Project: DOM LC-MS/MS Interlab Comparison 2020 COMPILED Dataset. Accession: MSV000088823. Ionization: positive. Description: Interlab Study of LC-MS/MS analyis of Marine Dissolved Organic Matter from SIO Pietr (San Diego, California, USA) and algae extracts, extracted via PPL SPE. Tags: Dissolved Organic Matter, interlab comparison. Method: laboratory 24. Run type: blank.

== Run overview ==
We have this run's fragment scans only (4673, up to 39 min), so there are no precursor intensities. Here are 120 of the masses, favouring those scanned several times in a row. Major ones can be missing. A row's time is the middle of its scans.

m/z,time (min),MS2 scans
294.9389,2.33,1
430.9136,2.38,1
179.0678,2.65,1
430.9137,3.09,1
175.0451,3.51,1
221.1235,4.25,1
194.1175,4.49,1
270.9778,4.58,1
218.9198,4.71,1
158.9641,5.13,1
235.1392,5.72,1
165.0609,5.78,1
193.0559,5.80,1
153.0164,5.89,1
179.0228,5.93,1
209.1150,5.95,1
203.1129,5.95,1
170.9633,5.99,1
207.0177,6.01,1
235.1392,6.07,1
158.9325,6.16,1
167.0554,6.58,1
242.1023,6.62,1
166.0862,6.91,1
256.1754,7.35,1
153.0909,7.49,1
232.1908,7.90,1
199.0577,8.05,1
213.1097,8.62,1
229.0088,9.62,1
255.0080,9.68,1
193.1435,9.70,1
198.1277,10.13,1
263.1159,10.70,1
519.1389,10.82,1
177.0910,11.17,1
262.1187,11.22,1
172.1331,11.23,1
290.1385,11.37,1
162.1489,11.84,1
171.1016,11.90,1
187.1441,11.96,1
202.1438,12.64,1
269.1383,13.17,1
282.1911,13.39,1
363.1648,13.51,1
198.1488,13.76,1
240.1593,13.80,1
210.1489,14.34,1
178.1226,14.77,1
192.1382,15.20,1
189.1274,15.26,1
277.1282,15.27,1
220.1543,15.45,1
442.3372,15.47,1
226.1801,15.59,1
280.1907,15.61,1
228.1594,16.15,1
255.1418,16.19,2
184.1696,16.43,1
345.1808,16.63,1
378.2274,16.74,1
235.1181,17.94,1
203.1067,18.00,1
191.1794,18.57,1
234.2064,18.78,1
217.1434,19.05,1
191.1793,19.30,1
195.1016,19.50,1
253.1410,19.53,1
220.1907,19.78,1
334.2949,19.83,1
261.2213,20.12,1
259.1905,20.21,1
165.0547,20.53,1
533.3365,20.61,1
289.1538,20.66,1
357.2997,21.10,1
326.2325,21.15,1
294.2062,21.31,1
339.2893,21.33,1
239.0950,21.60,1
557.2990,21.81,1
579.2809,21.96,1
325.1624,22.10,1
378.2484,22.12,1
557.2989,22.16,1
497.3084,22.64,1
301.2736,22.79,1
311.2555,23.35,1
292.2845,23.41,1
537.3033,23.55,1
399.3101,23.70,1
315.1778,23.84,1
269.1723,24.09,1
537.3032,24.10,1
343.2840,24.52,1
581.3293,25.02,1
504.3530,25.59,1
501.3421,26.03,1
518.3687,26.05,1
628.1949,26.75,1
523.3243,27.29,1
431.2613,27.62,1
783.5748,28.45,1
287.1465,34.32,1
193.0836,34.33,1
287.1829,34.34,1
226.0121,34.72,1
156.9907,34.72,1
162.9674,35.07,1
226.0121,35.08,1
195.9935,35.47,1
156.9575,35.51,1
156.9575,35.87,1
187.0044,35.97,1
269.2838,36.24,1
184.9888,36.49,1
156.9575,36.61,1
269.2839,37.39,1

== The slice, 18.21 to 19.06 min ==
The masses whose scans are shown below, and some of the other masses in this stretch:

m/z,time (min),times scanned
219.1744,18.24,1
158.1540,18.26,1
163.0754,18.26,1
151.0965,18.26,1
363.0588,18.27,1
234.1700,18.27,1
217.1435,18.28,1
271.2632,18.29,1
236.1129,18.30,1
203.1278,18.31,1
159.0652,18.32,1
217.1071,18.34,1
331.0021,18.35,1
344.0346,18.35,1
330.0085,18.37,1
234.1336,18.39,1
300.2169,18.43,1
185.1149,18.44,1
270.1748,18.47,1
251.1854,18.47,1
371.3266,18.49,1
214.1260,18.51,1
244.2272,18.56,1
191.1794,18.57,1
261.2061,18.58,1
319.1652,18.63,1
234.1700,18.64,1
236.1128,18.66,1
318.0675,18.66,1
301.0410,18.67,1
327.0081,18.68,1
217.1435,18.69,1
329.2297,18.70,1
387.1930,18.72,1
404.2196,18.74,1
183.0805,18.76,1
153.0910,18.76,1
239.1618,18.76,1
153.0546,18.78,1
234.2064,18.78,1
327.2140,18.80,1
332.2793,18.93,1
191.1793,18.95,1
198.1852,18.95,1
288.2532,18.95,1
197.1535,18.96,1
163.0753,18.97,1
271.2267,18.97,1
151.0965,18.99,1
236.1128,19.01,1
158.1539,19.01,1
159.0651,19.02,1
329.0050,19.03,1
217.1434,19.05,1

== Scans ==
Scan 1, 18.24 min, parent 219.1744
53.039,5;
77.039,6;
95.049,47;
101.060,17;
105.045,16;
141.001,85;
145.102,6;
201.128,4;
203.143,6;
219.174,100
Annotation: Ion formula probably C15H23O+.

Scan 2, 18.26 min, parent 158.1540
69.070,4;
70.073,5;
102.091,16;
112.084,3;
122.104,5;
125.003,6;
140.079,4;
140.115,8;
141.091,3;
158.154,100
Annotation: C9H20NO+; most likely C9H19NO as [M+H]+. No structure assigned.

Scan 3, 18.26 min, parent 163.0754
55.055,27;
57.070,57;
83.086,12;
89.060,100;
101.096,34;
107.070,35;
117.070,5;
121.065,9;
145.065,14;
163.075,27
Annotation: The ion is C10H11O2+.

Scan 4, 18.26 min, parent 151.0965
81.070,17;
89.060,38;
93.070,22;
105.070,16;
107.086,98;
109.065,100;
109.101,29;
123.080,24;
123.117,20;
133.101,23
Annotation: C6H15O4+; most likely C6H14O4 as [M+H]+. No structure assigned. Much of the strong signal is not assigned to this ion.

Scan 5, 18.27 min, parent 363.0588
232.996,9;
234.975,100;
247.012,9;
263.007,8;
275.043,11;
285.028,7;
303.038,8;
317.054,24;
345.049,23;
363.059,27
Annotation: C18H20BrO3+; most likely C18H19BrO3 as [M+H]+. No structure assigned.
Annotated peaks:
- 232.996: C12H10Br+
- 234.975: C11H8BrO+
- 247.012: C13H12Br+
- 263.007: C13H12BrO+
- 275.043: C15H16Br+
- 285.028: C16H14Br+
- 303.038: C16H16BrO+
- 317.054: C17H18BrO+
- 345.049: C18H18BrO2+
- 363.059: C18H20BrO3+ (precursor)

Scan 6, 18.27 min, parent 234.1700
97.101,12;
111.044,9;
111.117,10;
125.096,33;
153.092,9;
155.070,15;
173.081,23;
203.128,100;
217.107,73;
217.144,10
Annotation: C11H24NO4+; most likely C11H20O4 as [M+NH4]+. No structure assigned.
Annotated peaks:
- 97.101: C7H13+
- 111.044: C6H7O2+
- 111.117: C8H15+
- 125.096: C8H13O+
- 153.092: C9H13O2+
- 203.128: C10H19O4+
- 217.144: C11H21O4+
Candidates for C11H20O4 [M+NH4]+, with the chance of each:
- 6% Dimethyl azelate, COC(=O)CCCCCCCC(=O)OC
- 5% dimethyl 2-hexylpropanedioate, CCCCCCC(C(=O)OC)C(=O)OC
- 4% dimethyl 2-(4-methylpentyl)propanedioate, COC(=O)C(CCCC(C)C)C(=O)OC
- 3% 10-Methoxy-10-oxodecanoic acid, COC(=O)CCCCCCCCC(=O)O
- 82% something else

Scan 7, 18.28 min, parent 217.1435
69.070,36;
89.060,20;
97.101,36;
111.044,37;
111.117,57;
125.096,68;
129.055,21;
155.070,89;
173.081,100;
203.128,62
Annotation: Appears at about the same time as scan 6, and the two masses fit one molecule, C11H20O4, as [M+NH4]+ there and [M+H]+ here. So this ion is probably C11H21O4+.
Annotated peaks:
- 69.070: C5H9+
- 89.060: C4H9O2+
- 97.101: C7H13+
- 111.044: C6H7O2+
- 111.117: C8H15+
- 125.096: C8H13O+
- 129.055: C6H9O3+
- 155.070: C8H11O3+
- 173.081: C8H13O4+
- 203.128: C10H19O4+

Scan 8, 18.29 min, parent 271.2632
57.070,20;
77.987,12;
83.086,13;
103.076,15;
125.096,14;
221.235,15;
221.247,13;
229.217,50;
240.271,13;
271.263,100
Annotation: [M+H]+ of C17H34O2; a weak lead is Isopropyl myristate, CCCCCCCCCCCCCC(=O)OC(C)C or something close to it.
Annotated peaks:
- 57.070: C4H9+
- 83.086: C6H11+
- 103.076: C5H11O2+
- 125.096: C8H13O+
- 229.217: C14H29O2+
- 271.263: C17H35O2+ (precursor)

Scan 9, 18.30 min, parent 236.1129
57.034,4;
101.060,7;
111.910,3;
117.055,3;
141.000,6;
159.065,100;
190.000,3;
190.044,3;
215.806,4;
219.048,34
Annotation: [M+NH4]+ of C9H14O6, probably triacetin, CC(=O)OCC(COC(C)=O)OC(C)=O.
Annotated peaks:
- 101.060: C5H9O2+
- 159.065: C7H11O4+
Candidates for C9H14O6 [M+NH4]+, with the chance of each:
- 79% triacetin, CC(=O)OCC(COC(C)=O)OC(C)=O
- 8% 1,1-diacetyloxypropan-2-yl acetate, CC(=O)OC(C)C(OC(C)=O)OC(C)=O
- 13% something else

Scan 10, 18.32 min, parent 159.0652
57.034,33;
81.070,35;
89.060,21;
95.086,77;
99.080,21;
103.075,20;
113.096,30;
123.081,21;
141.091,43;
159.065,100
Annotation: The ion is C7H11O4+. Possibly formed in the source.

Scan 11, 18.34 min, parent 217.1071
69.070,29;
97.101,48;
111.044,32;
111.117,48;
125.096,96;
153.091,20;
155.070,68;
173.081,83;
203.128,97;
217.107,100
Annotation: C10H17O5+; most likely C10H16O5 as [M+H]+. No structure assigned.
Annotated peaks:
- 69.070: C5H9+
- 97.101: C7H13+
- 111.044: C6H7O2+
- 111.117: C8H15+
- 125.096: C8H13O+
- 153.091: C9H13O2+
- 155.070: C8H11O3+
- 173.081: C8H13O4+
- 217.107: C10H17O5+ (precursor)
Candidates, with the chance of each:
- 12% Lactone G (AA-DEG), O=C1CCCCC(=O)OCCOCCO1 as [M+H]+
- 5% bis(2-hydroxyethyl) hexanedioate, O=C(CCCCC(=O)OCCO)OCCO as [M+H-H2O]+
- 4% 6-[2-(2-hydroxyethoxy)ethoxy]-6-oxohexanoic acid, O=C(O)CCCCC(=O)OCCOCCO as [M+H-H2O]+
- 79% something else

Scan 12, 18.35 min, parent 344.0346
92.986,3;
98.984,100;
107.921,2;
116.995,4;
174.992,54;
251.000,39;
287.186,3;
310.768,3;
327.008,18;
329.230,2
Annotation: C9H22Cl3NO4P+; most likely C9H18Cl3O4P as [M+NH4]+. No structure assigned.
Annotated peaks:
- 327.008: C9H19Cl3O4P+

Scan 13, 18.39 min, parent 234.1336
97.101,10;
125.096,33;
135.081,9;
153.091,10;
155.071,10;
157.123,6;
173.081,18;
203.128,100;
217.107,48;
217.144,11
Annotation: The ion is C10H20NO5+.
Annotated peaks:
- 97.101: C7H13+
- 125.096: C8H13O+
- 135.081: C9H11O+
- 153.091: C9H13O2+
- 155.071: C8H11O3+
- 157.123: C9H17O2+
- 173.081: C8H13O4+
- 217.107: C10H17O5+

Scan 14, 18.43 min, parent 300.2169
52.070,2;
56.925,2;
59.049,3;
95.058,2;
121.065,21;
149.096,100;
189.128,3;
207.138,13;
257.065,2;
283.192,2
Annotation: The ion is C16H30NO4+.
Annotated peaks:
- 121.065: C8H9O+
- 149.096: C10H13O+
- 207.138: C13H19O2+

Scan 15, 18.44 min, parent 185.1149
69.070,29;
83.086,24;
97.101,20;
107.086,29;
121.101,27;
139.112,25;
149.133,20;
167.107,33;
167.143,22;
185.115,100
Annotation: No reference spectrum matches. No confident formula.

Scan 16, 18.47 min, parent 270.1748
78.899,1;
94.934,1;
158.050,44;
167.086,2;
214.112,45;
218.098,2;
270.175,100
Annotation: C12H24N5S+; most likely C12H23N5S as [M+H]+. No structure assigned. Class: Triazines.
Annotated peaks:
- 214.112: C8H16N5S+
- 270.175: C12H24N5S+ (precursor)
Candidates for C12H23N5S [M+H]+, with the chance of each:
- 8% CSc1nc(NCC(C)C)nc(NCC(C)C)n1
- 7% CSc1nc(NC(C)(C)C)nc(NC(C)(C)C)n1
- 85% something else

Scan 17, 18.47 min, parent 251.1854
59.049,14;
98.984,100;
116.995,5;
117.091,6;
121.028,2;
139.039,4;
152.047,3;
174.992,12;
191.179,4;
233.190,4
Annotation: C12H27O5+; most likely C12H26O5 as [M+H]+. No structure assigned. Much of the strong signal is not assigned to this ion.

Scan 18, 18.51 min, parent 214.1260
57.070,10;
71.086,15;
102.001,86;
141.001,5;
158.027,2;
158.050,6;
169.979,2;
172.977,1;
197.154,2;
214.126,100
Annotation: [M+H]+ of C11H19NOS, probably Octhilinone, CCCCCCCCn1sccc1=O.
Annotated peaks:
- 57.070: C4H9+
- 71.086: C5H11+
- 102.001: C3H4NOS+
- 214.126: C11H20NOS+ (precursor)
Candidates for C11H19NOS [M+H]+, with the chance of each:
- 89% Octhilinone, CCCCCCCCn1sccc1=O
- 11% something else

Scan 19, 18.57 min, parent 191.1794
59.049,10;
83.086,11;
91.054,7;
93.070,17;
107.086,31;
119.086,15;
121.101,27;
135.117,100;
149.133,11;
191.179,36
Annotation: The ion is C14H23+.
Annotated peaks:
- 83.086: C6H11+
- 91.054: C7H7+
- 93.070: C7H9+
- 107.086: C8H11+
- 119.086: C9H11+
- 121.101: C9H13+
- 135.117: C10H15+
- 149.133: C11H17+
- 191.179: C14H23+ (precursor)

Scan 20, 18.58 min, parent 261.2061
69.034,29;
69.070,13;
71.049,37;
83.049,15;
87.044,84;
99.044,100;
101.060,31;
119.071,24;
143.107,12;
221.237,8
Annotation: The ion is C14H29O4+.
Annotated peaks:
- 69.034: C4H5O+
- 69.070: C5H9+
- 71.049: C4H7O+
- 83.049: C5H7O+
- 87.044: C4H7O2+
- 99.044: C5H7O2+
- 101.060: C5H9O2+
- 119.071: C5H11O3+
- 143.107: C8H15O2+

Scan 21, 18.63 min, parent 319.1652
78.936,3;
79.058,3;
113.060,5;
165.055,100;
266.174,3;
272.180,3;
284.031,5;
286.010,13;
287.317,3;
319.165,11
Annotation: C17H23N2O4+; most likely C17H22N2O4 as [M+H]+. No structure assigned.
Annotated peaks:
- 113.060: C6H9O2+
- 165.055: C9H9O3+
- 319.165: C17H23N2O4+ (precursor)

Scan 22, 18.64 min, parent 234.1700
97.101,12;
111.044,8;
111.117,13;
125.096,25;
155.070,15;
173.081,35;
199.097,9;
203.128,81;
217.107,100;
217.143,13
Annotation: C11H24NO4+; most likely C11H20O4 as [M+NH4]+. No structure assigned. Much of the strong signal is not assigned to this ion.

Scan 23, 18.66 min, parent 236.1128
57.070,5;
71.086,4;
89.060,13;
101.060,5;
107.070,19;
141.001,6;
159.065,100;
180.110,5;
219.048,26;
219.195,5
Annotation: [M+NH4]+ of C9H14O6; best candidate, uncertain: triacetin, CC(=O)OCC(COC(C)=O)OC(C)=O.
Annotated peaks:
- 57.070: C4H9+
- 71.086: C5H11+
- 89.060: C4H9O2+
- 101.060: C5H9O2+
- 107.070: C4H11O3+
- 159.065: C7H11O4+
Candidates for C9H14O6 [M+NH4]+, with the chance of each:
- 55% triacetin, CC(=O)OCC(COC(C)=O)OC(C)=O
- 14% 1,1-diacetyloxypropan-2-yl acetate, CC(=O)OC(C)C(OC(C)=O)OC(C)=O
- 31% something else

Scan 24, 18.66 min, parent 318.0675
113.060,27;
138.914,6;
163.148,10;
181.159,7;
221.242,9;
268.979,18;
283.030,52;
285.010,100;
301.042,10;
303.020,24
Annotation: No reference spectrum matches. No confident formula. Neutral losses: H2O + NH3 to 283.030. Low-mass fragments fit 113.060 C6H9O2+.

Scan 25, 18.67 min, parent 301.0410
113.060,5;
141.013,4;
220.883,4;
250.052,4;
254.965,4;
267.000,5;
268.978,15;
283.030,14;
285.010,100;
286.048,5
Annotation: Likely siloxane background ion.

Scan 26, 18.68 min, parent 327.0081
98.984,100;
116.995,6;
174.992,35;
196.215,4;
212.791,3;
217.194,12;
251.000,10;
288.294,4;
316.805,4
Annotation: Ion formula probably C9H19Cl3O4P+.
Candidates for C9H18Cl3O4P [M+H]+, with the chance of each:
- 19% Tris(2-chloropropyl) phosphate, CC(Cl)COP(=O)(OCC(C)Cl)OCC(C)Cl
- 17% Tris(1-chloro-2-propyl)phosphate, CC(CCl)OP(=O)(OC(C)CCl)OC(C)CCl
- 6% bis(1-chloropropan-2-yl) 2-chloropropyl phosphate, CC(Cl)COP(=O)(OC(C)CCl)OC(C)CCl
- 4% 1-chloropropan-2-yl bis(2-chloropropyl) phosphate, CC(Cl)COP(=O)(OCC(C)Cl)OC(C)CCl
- 4% Tris(3-chloropropyl) phosphate, O=P(OCCCCl)(OCCCCl)OCCCCl
- 50% something else

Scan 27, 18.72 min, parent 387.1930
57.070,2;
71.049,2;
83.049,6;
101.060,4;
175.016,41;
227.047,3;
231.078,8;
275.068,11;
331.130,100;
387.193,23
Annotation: Ion formula probably C21H27N2O5+.

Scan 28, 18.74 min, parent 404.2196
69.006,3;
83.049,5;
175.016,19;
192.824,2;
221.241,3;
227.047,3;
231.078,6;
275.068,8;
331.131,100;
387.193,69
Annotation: Likely metal adduct ion.

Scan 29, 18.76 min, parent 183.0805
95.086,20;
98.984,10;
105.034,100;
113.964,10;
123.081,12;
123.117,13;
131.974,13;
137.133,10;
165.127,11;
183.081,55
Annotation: [M+H]+ of C13H10O; a weak lead is Benzophenone, O=C(c1ccccc1)c1ccccc1 or something close to it.
Annotated peaks:
- 105.034: C7H5O+
- 183.081: C13H11O+ (precursor)
Candidates for C13H10O [M+H]+, with the chance of each:
- 34% Benzophenone, O=C(c1ccccc1)c1ccccc1
- 66% something else

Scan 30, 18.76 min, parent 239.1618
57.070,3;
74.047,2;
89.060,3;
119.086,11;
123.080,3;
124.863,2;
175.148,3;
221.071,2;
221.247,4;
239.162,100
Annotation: C12H24NaO3+; most likely C12H24O3 as [M+Na]+. No structure assigned. This ion alone may not settle the call.
Annotated peaks:
- 57.070: C4H9+
- 119.086: C9H11+
- 123.080: C8H11O+
- 239.162: C12H24NaO3+ (precursor)

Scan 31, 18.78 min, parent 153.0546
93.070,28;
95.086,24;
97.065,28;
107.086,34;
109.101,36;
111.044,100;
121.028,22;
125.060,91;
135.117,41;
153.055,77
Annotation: C8H9O3+; most likely C8H8O3 as [M+H]+. No structure assigned.
Annotated peaks:
- 97.065: C6H9O+
- 111.044: C6H7O2+
- 121.028: C7H5O2+
- 125.060: C7H9O2+
- 153.055: C8H9O3+ (precursor)

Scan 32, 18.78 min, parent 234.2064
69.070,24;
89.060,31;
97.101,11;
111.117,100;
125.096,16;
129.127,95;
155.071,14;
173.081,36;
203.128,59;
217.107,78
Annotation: C12H28NO3+; most likely C12H24O3 as [M+NH4]+. No structure assigned.
Annotated peaks:
- 69.070: C5H9+
- 97.101: C7H13+
- 111.117: C8H15+
- 125.096: C8H13O+
- 129.127: C8H17O+

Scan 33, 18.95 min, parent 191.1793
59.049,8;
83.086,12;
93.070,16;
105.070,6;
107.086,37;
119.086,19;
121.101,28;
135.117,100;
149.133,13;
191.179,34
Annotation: The ion is C14H23+. Possibly formed in the source.
Annotated peaks:
- 83.086: C6H11+
- 93.070: C7H9+
- 105.070: C8H9+
- 107.086: C8H11+
- 119.086: C9H11+
- 121.101: C9H13+
- 135.117: C10H15+
- 149.133: C11H17+
- 191.179: C14H23+ (precursor)

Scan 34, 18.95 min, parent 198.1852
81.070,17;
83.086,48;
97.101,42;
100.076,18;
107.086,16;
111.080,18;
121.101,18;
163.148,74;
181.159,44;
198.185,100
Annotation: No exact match. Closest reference: 12-Hydroxy lauric acid, O=C(O)CCCCCCCCCCCO ([M+H-H2O]+ 199.1693), shifted by -0.9840 (+HN -O). That gives C12H24NO+. Suggests O replaced by NH (such as acid to amide).
Annotated peaks:
- 81.070: C6H9+
- 83.086: C6H11+
- 97.101: C7H13+
- 100.076: C5H10NO+
- 107.086: C8H11+
- 111.080: C7H11O+
- 121.101: C9H13+
- 163.148: C12H19+
- 181.159: C12H21O+
- 198.185: C12H24NO+ (precursor)

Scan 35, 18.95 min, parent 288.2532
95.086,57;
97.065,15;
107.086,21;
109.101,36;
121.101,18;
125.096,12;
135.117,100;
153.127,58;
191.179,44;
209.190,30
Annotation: C16H34NO3+; most likely C16H30O3 as [M+NH4]+. No structure assigned.
Annotated peaks:
- 95.086: C7H11+
- 97.065: C6H9O+
- 107.086: C8H11+
- 109.101: C8H13+
- 121.101: C9H13+
- 125.096: C8H13O+
- 135.117: C10H15+
- 153.127: C10H17O+
- 191.179: C14H23+
- 209.190: C14H25O+
Candidates for C16H30O3 [M+NH4]+, with the chance of each:
- 18% 7-(2-hydroxyethoxy)-2,4,7,9-tetramethyldec-5-yn-4-ol, CC(C)CC(C)(O)C#CC(C)(CC(C)C)OCCO
- 82% something else

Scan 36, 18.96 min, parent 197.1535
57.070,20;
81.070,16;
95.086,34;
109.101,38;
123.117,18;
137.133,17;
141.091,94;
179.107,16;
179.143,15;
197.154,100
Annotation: C12H21O2+; most likely C12H20O2 as [M+H]+. No structure assigned.
Annotated peaks:
- 57.070: C4H9+
- 81.070: C6H9+
- 95.086: C7H11+
- 109.101: C8H13+
- 123.117: C9H15+
- 137.133: C10H17+
- 141.091: C8H13O2+
- 179.143: C12H19O+
- 197.154: C12H21O2+ (precursor)

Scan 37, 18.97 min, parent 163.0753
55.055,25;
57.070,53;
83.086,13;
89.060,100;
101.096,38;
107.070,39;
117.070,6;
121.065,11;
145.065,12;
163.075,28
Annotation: The ion is C10H11O2+.

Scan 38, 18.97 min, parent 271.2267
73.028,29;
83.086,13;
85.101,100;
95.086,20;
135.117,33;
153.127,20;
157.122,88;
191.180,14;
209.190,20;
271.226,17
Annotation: Comes out with scan 35, and the two masses fit one molecule, C16H30O3, as [M+NH4]+ there and [M+H]+ here. The ion is then C16H31O3+.
Annotated peaks:
- 73.028: C3H5O2+
- 83.086: C6H11+
- 85.101: C6H13+
- 95.086: C7H11+
- 135.117: C10H15+
- 153.127: C10H17O+
- 157.122: C9H17O2+
- 191.180: C14H23+
- 209.190: C14H25O+
- 271.226: C16H31O3+ (precursor)

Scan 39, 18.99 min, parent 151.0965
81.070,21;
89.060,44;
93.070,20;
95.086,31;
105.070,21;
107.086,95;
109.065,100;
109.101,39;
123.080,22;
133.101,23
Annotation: C6H15O4+; most likely C6H14O4 as [M+H]+. No structure assigned. Much of the strong signal is not assigned to this ion.

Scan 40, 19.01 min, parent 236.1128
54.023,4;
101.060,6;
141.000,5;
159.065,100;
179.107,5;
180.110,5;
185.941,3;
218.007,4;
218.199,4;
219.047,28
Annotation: [M+NH4]+ of C9H14O6; best candidate, uncertain: triacetin, CC(=O)OCC(COC(C)=O)OC(C)=O.
Annotated peaks:
- 101.060: C5H9O2+
- 159.065: C7H11O4+
Candidates for C9H14O6 [M+NH4]+, with the chance of each:
- 55% triacetin, CC(=O)OCC(COC(C)=O)OC(C)=O
- 14% 1,1-diacetyloxypropan-2-yl acetate, CC(=O)OC(C)C(OC(C)=O)OC(C)=O
- 31% something else

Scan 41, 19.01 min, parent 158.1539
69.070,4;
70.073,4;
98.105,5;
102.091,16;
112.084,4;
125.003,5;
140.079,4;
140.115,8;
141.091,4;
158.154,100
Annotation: The ion is C9H20NO+.

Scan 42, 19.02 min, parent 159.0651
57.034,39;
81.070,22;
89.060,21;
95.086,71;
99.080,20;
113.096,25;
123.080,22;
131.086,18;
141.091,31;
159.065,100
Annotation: The ion is C7H11O4+. Possibly formed in the source.

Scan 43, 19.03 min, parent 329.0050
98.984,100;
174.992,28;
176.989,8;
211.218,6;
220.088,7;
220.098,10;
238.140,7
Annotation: Ion formula probably C9H19Cl3O4P+. The selected precursor is its M+2 isotope peak.

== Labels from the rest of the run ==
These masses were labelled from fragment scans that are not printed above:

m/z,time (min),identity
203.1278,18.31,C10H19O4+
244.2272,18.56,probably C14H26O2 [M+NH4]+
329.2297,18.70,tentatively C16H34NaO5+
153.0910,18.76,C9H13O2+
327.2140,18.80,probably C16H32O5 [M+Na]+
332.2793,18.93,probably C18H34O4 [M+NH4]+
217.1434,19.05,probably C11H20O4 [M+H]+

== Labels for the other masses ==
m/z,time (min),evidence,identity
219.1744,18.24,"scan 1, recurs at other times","tentatively C15H23O+ (perhaps background, or a peak's tail)"
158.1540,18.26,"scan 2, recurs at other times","probably C9H19NO [M+H]+ (perhaps background, or a peak's tail)"
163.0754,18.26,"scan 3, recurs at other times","probably C10H11O2+ (perhaps background, or a peak's tail)"
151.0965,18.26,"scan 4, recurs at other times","probably C6H14O4 [M+H]+ (the spectrum may be mixed) (perhaps background, or a peak's tail)"
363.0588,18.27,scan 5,probably C18H19BrO3 [M+H]+
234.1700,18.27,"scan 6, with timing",probably [M+NH4]+ of the molecule that gives 217.1435 (C11H20O4)
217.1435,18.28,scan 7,probably C11H20O4 [M+H]+
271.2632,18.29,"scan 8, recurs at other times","tentatively Isopropyl myristate or an isomer, C17H34O2 [M+H]+, usually a lab contaminant (perhaps background, or a peak's tail)"
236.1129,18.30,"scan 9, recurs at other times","likely triacetin, C9H14O6 [M+NH4]+ (perhaps background, or a peak's tail)"
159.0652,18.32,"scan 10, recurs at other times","probably C7H11O4+ (perhaps background, or a peak's tail)"
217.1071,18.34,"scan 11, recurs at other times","probably C10H16O5 [M+H]+ (perhaps background, or a peak's tail)"
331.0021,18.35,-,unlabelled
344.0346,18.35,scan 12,probably C9H18Cl3O4P [M+NH4]+
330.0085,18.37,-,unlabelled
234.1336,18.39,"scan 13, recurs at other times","C10H20NO5+ (perhaps background, or a peak's tail)"
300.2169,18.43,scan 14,C16H30NO4+
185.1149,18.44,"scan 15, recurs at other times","unlabelled (perhaps background, or a peak's tail)"
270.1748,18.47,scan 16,probably C12H23N5S [M+H]+
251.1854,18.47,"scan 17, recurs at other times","probably C12H26O5 [M+H]+ (the spectrum may be mixed) (perhaps background, or a peak's tail)"
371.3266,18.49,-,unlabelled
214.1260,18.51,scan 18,"likely Octhilinone, C11H19NOS [M+H]+, usually a lab contaminant"
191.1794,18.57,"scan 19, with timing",probably [M+H-2H2O]+ of the molecule that gives 244.2272 (C14H26O2)
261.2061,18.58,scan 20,C14H29O4+
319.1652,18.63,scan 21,probably C17H22N2O4 [M+H]+
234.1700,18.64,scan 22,probably C11H20O4 [M+NH4]+ (the spectrum may be mixed)
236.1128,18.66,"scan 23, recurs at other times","tentatively triacetin, C9H14O6 [M+NH4]+ (perhaps background, or a peak's tail)"
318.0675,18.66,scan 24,unlabelled
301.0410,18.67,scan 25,probably a siloxane background ion
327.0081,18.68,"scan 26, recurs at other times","tentatively C9H19Cl3O4P+ (perhaps background, or a peak's tail)"
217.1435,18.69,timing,probably [M+H]+ of the molecule that gives 234.1700 (C11H20O4)
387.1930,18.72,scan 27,tentatively C21H27N2O5+
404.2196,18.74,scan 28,probably a metal adduct ion
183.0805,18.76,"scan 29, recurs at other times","tentatively Benzophenone or an isomer, C13H10O [M+H]+, usually a lab contaminant (perhaps background, or a peak's tail)"
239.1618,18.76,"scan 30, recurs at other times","probably C12H24O3 [M+Na]+ (perhaps background, or a peak's tail)"
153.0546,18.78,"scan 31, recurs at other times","probably C8H8O3 [M+H]+ (perhaps background, or a peak's tail)"
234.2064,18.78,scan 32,probably C12H24O3 [M+NH4]+
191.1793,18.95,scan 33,C14H23+
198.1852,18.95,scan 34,C12H24NO+
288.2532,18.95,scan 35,probably C16H30O3 [M+NH4]+
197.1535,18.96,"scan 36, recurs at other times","probably C12H20O2 [M+H]+ (perhaps background, or a peak's tail)"
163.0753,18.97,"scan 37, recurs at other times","probably C10H11O2+ (perhaps background, or a peak's tail)"
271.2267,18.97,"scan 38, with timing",probably [M+H]+ of the molecule that gives 288.2532 (C16H30O3)
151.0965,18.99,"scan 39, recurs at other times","probably C6H14O4 [M+H]+ (the spectrum may be mixed) (perhaps background, or a peak's tail)"
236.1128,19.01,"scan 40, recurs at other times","tentatively triacetin, C9H14O6 [M+NH4]+ (perhaps background, or a peak's tail)"
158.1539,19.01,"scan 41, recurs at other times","probably C9H20NO+ (perhaps background, or a peak's tail)"
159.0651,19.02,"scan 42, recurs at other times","probably C7H11O4+ (perhaps background, or a peak's tail)"
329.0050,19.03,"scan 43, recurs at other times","perhaps an isotope peak of C9H19Cl3O4P+ (perhaps background, or a peak's tail)"

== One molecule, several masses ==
- At 18.28 min, 2 masses probably come from one molecule, C11H20O4: 217.1435 [M+H]+ and 234.1700 [M+NH4]+.
- At 18.56 min, 2 masses probably come from one molecule, C14H26O2: 244.2272 [M+NH4]+ and 191.1794 [M+H-2H2O]+.
- At 18.64 min, 2 masses probably come from one molecule, C11H20O4: 234.1700 [M+NH4]+ and 217.1435 [M+H]+.
- At 18.95 min, 2 masses probably come from one molecule, C16H30O3: 288.2532 [M+NH4]+ and 271.2267 [M+H]+.